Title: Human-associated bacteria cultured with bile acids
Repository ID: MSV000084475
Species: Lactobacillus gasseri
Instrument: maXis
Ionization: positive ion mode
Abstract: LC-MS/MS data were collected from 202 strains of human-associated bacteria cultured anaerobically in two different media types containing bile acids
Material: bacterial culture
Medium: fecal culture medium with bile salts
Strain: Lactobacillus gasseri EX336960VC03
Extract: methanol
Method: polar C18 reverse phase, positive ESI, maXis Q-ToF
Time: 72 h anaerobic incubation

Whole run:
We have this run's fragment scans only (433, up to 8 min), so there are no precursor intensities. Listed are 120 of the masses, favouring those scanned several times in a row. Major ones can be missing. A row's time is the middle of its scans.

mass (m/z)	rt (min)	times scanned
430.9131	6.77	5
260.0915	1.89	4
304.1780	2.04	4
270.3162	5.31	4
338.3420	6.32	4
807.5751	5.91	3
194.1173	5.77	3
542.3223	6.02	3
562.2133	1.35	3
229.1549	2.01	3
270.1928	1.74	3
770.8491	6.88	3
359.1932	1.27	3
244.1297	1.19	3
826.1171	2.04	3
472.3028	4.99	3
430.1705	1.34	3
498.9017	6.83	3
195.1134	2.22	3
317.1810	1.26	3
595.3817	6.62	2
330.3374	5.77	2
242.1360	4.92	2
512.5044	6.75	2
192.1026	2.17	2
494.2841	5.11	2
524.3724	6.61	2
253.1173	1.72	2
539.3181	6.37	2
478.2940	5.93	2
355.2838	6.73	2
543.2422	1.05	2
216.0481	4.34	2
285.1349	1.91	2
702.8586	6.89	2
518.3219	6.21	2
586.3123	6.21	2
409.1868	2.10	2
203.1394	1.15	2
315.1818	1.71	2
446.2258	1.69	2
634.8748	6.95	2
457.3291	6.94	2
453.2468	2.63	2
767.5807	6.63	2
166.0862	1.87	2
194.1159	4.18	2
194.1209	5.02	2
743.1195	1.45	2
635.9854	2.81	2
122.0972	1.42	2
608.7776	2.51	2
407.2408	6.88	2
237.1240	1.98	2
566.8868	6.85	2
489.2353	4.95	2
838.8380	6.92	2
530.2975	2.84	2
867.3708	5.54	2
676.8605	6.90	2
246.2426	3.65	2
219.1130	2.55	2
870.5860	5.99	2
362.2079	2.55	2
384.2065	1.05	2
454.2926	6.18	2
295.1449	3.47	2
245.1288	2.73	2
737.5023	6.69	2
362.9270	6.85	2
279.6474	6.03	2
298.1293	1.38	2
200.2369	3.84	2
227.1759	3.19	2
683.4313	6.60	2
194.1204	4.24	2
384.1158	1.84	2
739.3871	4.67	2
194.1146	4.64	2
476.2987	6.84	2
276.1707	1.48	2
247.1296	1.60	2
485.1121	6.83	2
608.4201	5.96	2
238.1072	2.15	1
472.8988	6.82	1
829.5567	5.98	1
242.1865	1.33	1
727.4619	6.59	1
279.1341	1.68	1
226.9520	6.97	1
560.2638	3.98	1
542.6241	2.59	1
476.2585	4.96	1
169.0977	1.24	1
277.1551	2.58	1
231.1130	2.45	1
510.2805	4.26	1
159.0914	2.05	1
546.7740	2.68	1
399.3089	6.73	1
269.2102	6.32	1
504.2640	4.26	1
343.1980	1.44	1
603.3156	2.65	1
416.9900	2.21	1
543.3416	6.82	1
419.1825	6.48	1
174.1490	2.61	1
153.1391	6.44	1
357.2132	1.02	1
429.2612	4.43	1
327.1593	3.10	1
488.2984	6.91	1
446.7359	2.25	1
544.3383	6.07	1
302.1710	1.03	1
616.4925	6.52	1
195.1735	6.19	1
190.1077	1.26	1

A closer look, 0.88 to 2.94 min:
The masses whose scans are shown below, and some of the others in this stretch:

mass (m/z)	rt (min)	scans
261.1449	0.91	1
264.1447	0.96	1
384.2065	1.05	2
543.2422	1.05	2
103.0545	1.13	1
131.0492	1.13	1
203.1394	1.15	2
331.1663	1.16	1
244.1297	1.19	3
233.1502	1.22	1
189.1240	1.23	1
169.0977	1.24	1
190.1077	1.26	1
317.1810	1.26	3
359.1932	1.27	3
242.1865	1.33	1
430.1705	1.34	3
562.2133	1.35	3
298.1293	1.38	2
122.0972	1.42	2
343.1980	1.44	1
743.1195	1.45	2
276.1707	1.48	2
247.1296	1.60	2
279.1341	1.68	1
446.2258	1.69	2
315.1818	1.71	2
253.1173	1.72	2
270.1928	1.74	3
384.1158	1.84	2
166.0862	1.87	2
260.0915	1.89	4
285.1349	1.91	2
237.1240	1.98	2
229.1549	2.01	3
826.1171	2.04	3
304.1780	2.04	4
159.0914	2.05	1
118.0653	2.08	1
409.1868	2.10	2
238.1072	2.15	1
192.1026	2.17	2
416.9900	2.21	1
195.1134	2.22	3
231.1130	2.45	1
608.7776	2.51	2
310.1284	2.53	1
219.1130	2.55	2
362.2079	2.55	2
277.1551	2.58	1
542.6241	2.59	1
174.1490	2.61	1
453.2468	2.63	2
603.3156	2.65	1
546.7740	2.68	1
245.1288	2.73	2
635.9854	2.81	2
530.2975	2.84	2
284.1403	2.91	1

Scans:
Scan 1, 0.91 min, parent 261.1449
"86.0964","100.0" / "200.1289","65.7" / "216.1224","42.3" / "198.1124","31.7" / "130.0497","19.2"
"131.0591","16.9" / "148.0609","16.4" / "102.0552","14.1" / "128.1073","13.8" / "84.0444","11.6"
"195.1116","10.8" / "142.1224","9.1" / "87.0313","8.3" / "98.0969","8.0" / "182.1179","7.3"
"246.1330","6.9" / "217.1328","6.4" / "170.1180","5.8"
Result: Assigned ions: 216.1224 C10H18NO4+, 200.1289 C10H18NO3+, 86.0964 C5H12N+. C11H21N2O5+; most likely C11H20N2O5 as [M+H]+. No structure assigned. Confidence 0.75. Likely class: Carboxylic acids and derivatives.

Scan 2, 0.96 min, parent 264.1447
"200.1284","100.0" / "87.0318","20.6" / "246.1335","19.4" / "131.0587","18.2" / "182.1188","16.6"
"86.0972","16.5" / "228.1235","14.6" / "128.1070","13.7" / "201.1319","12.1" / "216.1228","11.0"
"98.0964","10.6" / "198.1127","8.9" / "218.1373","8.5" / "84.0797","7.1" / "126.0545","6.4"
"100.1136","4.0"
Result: Fragment formulas: 246.1335 C11H20NO5+, 200.1284 C10H18NO3+. C11H22NO6+; most likely C11H21NO6 as [M+H]+. No structure assigned. Confidence 0.96. Likely class: Carboxylic acids and derivatives.
Candidates for C11H21NO6 [M+H]+, with the chance of each: CC(C)CC(NCC(=O)C(O)C(O)CO)C(=O)O: 19% | CC(C)CC(NCC1(O)OCC(O)C1O)C(=O)O (in silico): 16% | something else: 65%

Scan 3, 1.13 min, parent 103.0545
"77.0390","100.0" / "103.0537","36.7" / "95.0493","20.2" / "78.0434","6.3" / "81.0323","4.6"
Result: Composition C8H7+; not identified further. Confidence 0.99.

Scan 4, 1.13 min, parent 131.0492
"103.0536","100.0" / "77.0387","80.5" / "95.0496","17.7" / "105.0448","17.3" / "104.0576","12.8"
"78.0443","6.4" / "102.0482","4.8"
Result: Fragment formulas: 103.0536 C8H7+, 77.0387 C6H5+. Composition C9H7O+; not identified further. Confidence 1.00.

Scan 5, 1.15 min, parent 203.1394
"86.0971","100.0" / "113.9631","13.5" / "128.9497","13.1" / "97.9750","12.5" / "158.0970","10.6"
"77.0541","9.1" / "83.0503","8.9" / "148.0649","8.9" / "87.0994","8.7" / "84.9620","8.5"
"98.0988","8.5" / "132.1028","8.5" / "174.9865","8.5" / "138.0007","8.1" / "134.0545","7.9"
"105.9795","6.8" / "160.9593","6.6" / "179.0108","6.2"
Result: Fragments: 132.1028 C6H14NO2+, 86.0971 C5H12N+. Composition C9H19N2O3+; not identified further. Confidence 0.96.
Candidates for C9H18N2O3 [M+H]+, with the chance of each: Ala-Ile, CCC(C)C(NC(=O)C(C)N)C(=O)O: 13% | Ala-Leu, CC(C)CC(NC(=O)C(C)N)C(=O)O: 8% | Leu-ala, CC(C)CC(N)C(=O)NC(C)C(=O)O: 5% | something else: 74%

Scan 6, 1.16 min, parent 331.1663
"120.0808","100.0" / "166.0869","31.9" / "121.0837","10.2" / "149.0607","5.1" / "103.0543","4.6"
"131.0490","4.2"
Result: Fragment formulas: 166.0869 C9H12NO2+, 149.0607 C9H9O2+, 120.0808 C8H10N+, 103.0543 C8H7+. Composition C18H23N2O4+; not identified further. Confidence 1.00. Likely class: Carboxylic acids and derivatives.

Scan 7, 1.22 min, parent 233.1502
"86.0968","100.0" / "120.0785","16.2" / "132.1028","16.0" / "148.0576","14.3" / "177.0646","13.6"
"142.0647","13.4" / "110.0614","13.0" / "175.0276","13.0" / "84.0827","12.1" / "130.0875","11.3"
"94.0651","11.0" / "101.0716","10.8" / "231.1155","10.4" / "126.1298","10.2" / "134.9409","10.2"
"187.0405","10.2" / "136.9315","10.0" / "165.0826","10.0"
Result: Assigned ions: 132.1028 C6H14NO2+, 94.0651 C6H8N+, 86.0968 C5H12N+. Composition C10H21N2O4+; not identified further. Confidence 0.95. Likely class: Carboxylic acids and derivatives.

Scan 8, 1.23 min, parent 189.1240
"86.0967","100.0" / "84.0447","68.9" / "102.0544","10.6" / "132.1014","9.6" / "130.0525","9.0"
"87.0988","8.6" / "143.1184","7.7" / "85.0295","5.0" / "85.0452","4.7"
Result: Assigned ions: 102.0544 C4H8NO2+, 86.0967 C5H12N+, 84.0447 C4H6NO+. C8H17N2O3+; most likely C8H16N2O3 as [M+H]+. No structure assigned. Confidence 0.98. Likely class: Carboxylic acids and derivatives.
Candidates for C8H16N2O3 [M+H]+, with the chance of each: Gly-Leu, CC(C)CC(NC(=O)CN)C(=O)O: 33% | Gly-Ile, CCC(C)C(NC(=O)CN)C(=O)O: 10% | something else: 57%

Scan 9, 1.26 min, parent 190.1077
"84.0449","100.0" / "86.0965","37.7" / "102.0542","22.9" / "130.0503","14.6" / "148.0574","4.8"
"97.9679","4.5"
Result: Peaks explained: 102.0542 C4H8NO2+, 86.0965 C5H12N+, 84.0449 C4H6NO+. Composition C8H16NO4+; not identified further. Confidence 1.00.

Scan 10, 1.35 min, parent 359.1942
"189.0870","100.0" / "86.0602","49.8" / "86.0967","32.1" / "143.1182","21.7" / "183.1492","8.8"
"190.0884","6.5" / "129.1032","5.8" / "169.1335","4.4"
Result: Assigned ions: 189.0870 C7H13N2O4+, 183.1492 C10H19N2O+, 143.1182 C7H15N2O+, 129.1032 C6H13N2O+, 86.0967 C5H12N+, 86.0602 C4H8NO+. C15H27N4O6+; most likely C15H26N4O6 as [M+H]+. No structure assigned. Confidence 0.95.
Candidates for C15H26N4O6 [M+H]+, with the chance of each: CC(C)CC(NC(=O)CN)C(=O)N1CC(O)CC1C(=O)NCC(=O)O (in silico): 10% | CCC(C)C(NC(=O)CN)C(=O)N1CC(O)CC1C(=O)NCC(=O)O (in silico): 4% | something else: 86%

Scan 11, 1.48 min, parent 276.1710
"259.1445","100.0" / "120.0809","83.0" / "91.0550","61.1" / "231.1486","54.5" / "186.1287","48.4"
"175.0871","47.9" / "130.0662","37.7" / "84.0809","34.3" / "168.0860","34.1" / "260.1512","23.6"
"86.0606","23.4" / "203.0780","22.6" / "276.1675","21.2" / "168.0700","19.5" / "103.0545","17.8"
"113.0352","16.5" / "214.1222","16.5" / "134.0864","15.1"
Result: Fragment formulas: 259.1445 C15H19N2O2+, 231.1486 C14H19N2O+, 120.0809 C8H10N+, 91.0550 C7H7+. C15H22N3O2+; most likely C15H21N3O2 as [M+H]+. No structure assigned. Confidence 0.80.
Candidates, with the chance of each: 3-(4-aminobutyl)-6-benzylpiperazine-2,5-dione, NCCCCC1NC(=O)C(Cc2ccccc2)NC1=O as [M+H]+: 36% | phenylalanyllysine, NCCCCC(NC(=O)C(N)Cc1ccccc1)C(=O)O as [M+H-H2O]+: 6% | Cc1ccc(C(N)C(=O)N2CCCCC2C(N)=O)cc1 as [M+H]+: 3% | something else: 55%

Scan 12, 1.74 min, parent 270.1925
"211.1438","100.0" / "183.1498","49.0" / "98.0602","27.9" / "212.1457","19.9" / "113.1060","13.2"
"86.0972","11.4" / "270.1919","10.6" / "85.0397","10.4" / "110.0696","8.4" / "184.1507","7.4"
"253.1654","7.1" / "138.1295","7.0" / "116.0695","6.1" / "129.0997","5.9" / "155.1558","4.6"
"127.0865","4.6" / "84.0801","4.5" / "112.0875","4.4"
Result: Assigned ions: 211.1438 C11H19N2O2+, 183.1498 C10H19N2O+. C12H24N5O2+; most likely C12H23N5O2 as [M+H]+. No structure assigned. Confidence 0.95. Likely class: Carboxylic acids and derivatives.
Candidates for C12H23N5O2 [M+H]+, with the chance of each: cyclo(L-Leu-Arg), CC(C)CC1NC(=O)C(CCCNC(=N)N)NC1=O: 49% | CCC(C)C1NC(=O)C(CCCNC(=N)N)NC1=O (in silico): 8% | something else: 43%

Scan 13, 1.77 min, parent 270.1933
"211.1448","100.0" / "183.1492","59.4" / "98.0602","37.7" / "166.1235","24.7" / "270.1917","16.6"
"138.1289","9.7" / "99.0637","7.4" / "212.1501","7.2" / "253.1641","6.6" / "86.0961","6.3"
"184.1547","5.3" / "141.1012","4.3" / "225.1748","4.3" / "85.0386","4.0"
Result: Fragment formulas: 211.1448 C11H19N2O2+, 183.1492 C10H19N2O+, 98.0602 C5H8NO+. C12H24N5O2+; most likely C12H23N5O2 as [M+H]+. No structure assigned. Confidence 0.96.
Candidates for C12H23N5O2 [M+H]+, with the chance of each: cyclo(L-Leu-Arg), CC(C)CC1NC(=O)C(CCCNC(=N)N)NC1=O: 44% | CCC(C)C1NC(=O)C(CCCNC(=N)N)NC1=O (in silico): 7% | something else: 49%

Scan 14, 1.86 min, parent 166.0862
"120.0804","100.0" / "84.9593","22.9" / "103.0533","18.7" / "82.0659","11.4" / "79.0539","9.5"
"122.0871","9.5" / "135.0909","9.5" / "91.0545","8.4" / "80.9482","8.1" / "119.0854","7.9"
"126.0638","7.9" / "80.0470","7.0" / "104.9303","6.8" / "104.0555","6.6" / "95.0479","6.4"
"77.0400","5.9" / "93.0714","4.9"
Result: Fragments: 120.0804 C8H10N+, 91.0545 C7H7+, 82.0659 C5H8N+, 79.0539 C6H7+. C9H12NO2+; most likely C9H11NO2 as [M+H]+. No structure assigned. Confidence 0.91.
Candidates for C9H11NO2 [M+H]+, with the chance of each: Phenylalanine, NC(Cc1ccccc1)C(=O)O: 23% | something else: 77%

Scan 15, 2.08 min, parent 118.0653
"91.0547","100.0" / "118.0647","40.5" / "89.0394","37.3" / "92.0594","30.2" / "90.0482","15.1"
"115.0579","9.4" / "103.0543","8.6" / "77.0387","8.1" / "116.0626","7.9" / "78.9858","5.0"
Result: Assigned ions: 91.0547 C7H7+, 89.0394 C7H5+, 77.0387 C6H5+. Composition C8H8N+; not identified further. Confidence 1.00.

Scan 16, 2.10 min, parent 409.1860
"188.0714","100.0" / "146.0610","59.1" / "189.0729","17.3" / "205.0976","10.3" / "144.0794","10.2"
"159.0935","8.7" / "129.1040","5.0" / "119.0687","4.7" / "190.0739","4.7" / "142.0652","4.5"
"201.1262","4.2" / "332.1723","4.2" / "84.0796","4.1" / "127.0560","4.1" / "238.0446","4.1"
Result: Fragments: 205.0976 C11H13N2O2+, 188.0714 C11H10NO2+, 146.0610 C9H8NO+, 142.0652 C10H8N+. C22H25N4O4+; most likely C22H24N4O4 as [M+H]+. No structure assigned. Confidence 0.75.

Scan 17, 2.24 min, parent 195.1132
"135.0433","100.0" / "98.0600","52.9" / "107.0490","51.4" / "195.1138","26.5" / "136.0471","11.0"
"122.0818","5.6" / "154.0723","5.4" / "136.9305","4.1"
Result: Assigned product ions: 135.0433 C8H7O2+, 107.0490 C7H7O+, 98.0600 C5H8NO+. Composition C10H15N2O2+; not identified further. Confidence 1.00.

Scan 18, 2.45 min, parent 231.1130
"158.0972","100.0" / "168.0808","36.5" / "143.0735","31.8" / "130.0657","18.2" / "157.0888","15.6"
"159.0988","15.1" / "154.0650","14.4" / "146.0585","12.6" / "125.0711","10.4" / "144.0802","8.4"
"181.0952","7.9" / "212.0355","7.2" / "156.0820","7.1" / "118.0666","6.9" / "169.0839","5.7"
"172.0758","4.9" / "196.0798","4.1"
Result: Fragment formulas: 168.0808 C12H10N+, 158.0972 C11H12N+, 154.0650 C11H8N+, 144.0802 C10H10N+, 130.0657 C9H8N+. Level 3: C13H14N2O2 | [M+H]+ | Tetrahydroharman-3-carboxylic acid or isomer | CC1NC(C(=O)O)Cc2c1[nH]c1ccccc21. (Alkaloids and derivatives / Harmala alkaloids)

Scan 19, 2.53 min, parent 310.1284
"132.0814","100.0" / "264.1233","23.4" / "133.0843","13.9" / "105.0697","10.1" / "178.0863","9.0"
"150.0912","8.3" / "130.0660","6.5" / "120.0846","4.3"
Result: Fragments: 264.1233 C14H18NO4+, 178.0863 C10H12NO2+, 150.0912 C9H12NO+, 132.0814 C9H10N+, 130.0660 C9H8N+, 105.0697 C8H9+. C15H20NO6+; most likely C15H19NO6 as [M+H]+. No structure assigned. Confidence 0.95. Likely class: Carboxylic acids and derivatives.

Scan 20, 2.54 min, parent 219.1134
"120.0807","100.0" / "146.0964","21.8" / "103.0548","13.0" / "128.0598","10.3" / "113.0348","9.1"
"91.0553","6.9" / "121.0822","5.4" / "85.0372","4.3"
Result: Peaks explained: 146.0964 C10H12N+, 120.0807 C8H10N+, 113.0348 C4H5N2O2+, 103.0548 C8H7+. C12H15N2O2+; most likely C12H14N2O2 as [M+H]+. No structure assigned. Confidence 0.97.
Candidates for C12H14N2O2 [M+H]+, with the chance of each: Cyclo(L-Phe-Ala), CC1NC(=O)C(Cc2ccccc2)NC1=O: 45% | something else: 55%

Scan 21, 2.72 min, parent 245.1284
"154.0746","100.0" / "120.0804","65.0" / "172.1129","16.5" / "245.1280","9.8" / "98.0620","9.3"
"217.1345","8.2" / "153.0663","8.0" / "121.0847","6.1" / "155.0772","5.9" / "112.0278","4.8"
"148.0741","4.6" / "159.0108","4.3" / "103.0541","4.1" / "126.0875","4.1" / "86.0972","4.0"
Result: Fragments: 172.1129 C12H14N+, 120.0804 C8H10N+. Composition C14H17N2O2+; not identified further. Confidence 1.00. Likely class: Carboxylic acids and derivatives.

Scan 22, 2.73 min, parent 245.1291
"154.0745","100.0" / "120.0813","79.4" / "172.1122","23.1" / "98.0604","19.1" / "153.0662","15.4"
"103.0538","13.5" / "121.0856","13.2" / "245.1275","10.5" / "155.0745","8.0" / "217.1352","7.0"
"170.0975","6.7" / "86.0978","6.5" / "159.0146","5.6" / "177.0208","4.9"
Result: Assigned product ions: 172.1122 C12H14N+, 170.0975 C12H12N+, 153.0662 C7H9N2O2+, 120.0813 C8H10N+, 103.0538 C8H7+, 98.0604 C5H8NO+. Composition C14H17N2O2+; not identified further. Confidence 1.00. Likely class: Carboxylic acids and derivatives.

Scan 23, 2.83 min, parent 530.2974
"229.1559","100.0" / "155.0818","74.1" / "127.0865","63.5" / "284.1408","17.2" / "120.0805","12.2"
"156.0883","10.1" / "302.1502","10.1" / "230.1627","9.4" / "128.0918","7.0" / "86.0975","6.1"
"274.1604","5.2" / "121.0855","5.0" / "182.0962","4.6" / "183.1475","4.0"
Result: Fragments: 302.1502 C16H20N3O3+, 229.1559 C11H21N2O3+, 156.0883 C5H10N5O+, 155.0818 C7H11N2O2+, 127.0865 C6H11N2O+, 120.0805 C8H10N+. C27H40N5O6+; most likely C27H39N5O6 as [M+H]+. No structure assigned. Confidence 0.95. Likely class: Polypeptides.
Candidates for C27H39N5O6 [M+H]+, with the chance of each: CCC(C)C(NC(=O)C1CCCN1C(=O)C(Cc1ccccc1)NC(=O)C1CCCN1C(=O)CN)C(=O)O: 49% | CC(C)CC(NC(=O)C1CCCN1C(=O)C(Cc1ccccc1)NC(=O)C1CCCN1C(=O)CN)C(=O)O: 21% | something else: 30%

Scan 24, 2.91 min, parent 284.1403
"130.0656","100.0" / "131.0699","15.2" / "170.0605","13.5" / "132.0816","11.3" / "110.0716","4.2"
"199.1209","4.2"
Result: Assigned product ions: 170.0605 C11H8NO+, 132.0816 C9H10N+, 130.0656 C9H8N+, 110.0716 C5H8N3+. [M+H]+ of C16H17N3O2: cyclo(L-Trp-L-Pro), O=C1NC(Cc2c[nH]c3ccccc23)C(=O)N2CCCC12, or an isomer much like it. Confidence 0.90. Likely class: Carboxylic acids and derivatives.

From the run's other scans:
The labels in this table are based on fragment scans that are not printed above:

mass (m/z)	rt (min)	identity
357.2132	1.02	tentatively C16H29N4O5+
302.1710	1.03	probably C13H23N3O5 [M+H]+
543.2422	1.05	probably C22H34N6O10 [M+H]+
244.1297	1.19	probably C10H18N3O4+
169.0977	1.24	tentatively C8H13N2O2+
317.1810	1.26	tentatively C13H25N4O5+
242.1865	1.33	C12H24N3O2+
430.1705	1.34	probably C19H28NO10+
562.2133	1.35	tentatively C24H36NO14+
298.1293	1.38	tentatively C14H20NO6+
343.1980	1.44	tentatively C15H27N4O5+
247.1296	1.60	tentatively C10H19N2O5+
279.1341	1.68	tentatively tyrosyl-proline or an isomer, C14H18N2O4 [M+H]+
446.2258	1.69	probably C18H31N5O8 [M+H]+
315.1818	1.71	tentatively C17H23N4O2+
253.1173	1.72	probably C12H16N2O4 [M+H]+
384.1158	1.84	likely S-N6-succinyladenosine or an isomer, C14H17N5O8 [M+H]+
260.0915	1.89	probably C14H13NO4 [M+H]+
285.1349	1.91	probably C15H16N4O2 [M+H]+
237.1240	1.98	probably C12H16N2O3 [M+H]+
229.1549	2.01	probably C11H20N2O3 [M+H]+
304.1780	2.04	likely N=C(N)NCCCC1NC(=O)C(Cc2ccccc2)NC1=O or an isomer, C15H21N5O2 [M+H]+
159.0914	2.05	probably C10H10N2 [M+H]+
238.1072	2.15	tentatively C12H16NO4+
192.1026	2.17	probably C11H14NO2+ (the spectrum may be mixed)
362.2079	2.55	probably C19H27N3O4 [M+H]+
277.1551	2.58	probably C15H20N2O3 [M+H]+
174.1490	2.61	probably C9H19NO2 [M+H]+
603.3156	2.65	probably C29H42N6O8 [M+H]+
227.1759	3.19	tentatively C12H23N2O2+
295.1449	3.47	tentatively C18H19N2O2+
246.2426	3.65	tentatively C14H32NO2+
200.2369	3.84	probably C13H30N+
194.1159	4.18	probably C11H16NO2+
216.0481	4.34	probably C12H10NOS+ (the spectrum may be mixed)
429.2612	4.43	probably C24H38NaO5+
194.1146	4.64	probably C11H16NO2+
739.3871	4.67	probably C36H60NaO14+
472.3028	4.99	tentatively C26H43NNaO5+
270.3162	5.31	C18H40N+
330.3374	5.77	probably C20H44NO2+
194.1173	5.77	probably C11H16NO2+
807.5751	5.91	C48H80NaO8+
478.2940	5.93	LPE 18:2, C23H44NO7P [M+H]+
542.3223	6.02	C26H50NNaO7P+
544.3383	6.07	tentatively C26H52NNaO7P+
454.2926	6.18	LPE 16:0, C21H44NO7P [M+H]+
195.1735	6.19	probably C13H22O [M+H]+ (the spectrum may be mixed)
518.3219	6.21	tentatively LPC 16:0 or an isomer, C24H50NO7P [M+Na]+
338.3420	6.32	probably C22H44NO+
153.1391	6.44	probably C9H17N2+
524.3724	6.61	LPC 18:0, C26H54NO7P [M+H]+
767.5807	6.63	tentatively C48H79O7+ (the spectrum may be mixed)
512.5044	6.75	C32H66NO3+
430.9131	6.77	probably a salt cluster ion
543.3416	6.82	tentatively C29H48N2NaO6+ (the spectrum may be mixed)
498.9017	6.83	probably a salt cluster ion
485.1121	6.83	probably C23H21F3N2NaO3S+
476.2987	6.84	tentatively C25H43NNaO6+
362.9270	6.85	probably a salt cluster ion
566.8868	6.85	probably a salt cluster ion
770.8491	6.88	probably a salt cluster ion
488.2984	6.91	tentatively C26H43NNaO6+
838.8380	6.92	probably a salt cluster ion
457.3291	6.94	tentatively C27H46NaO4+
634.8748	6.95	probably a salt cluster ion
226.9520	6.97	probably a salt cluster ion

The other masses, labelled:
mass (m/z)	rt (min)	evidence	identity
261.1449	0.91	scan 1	probably C11H20N2O5 [M+H]+
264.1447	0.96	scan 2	probably C11H21NO6 [M+H]+
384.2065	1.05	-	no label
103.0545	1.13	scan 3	C8H7+
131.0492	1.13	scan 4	C9H7O+
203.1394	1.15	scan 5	C9H19N2O3+
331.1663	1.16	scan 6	C18H23N2O4+
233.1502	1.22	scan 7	C10H21N2O4+
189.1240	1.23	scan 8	probably C8H16N2O3 [M+H]+
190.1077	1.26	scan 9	C8H16NO4+
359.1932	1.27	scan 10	probably C15H26N4O6 [M+H]+
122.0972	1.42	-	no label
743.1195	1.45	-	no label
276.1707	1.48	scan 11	probably C15H21N3O2 [M+H]+
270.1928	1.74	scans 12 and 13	probably C12H23N5O2 [M+H]+
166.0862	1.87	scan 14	probably C9H11NO2 [M+H]+
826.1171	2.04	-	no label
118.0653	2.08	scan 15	C8H8N+
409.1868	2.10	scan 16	probably C22H24N4O4 [M+H]+
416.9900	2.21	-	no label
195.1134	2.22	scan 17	C10H15N2O2+
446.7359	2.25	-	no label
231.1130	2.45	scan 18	tentatively Tetrahydroharman-3-carboxylic acid or an isomer, C13H14N2O2 [M+H]+
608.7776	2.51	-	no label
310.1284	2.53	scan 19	probably C15H19NO6 [M+H]+
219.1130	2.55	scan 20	probably C12H14N2O2 [M+H]+
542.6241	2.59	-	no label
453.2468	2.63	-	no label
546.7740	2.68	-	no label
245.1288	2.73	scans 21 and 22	C14H17N2O2+
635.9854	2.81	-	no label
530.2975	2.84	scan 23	probably C27H39N5O6 [M+H]+
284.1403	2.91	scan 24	cyclo(L-Trp-L-Pro) or an isomer, C16H17N3O2 [M+H]+
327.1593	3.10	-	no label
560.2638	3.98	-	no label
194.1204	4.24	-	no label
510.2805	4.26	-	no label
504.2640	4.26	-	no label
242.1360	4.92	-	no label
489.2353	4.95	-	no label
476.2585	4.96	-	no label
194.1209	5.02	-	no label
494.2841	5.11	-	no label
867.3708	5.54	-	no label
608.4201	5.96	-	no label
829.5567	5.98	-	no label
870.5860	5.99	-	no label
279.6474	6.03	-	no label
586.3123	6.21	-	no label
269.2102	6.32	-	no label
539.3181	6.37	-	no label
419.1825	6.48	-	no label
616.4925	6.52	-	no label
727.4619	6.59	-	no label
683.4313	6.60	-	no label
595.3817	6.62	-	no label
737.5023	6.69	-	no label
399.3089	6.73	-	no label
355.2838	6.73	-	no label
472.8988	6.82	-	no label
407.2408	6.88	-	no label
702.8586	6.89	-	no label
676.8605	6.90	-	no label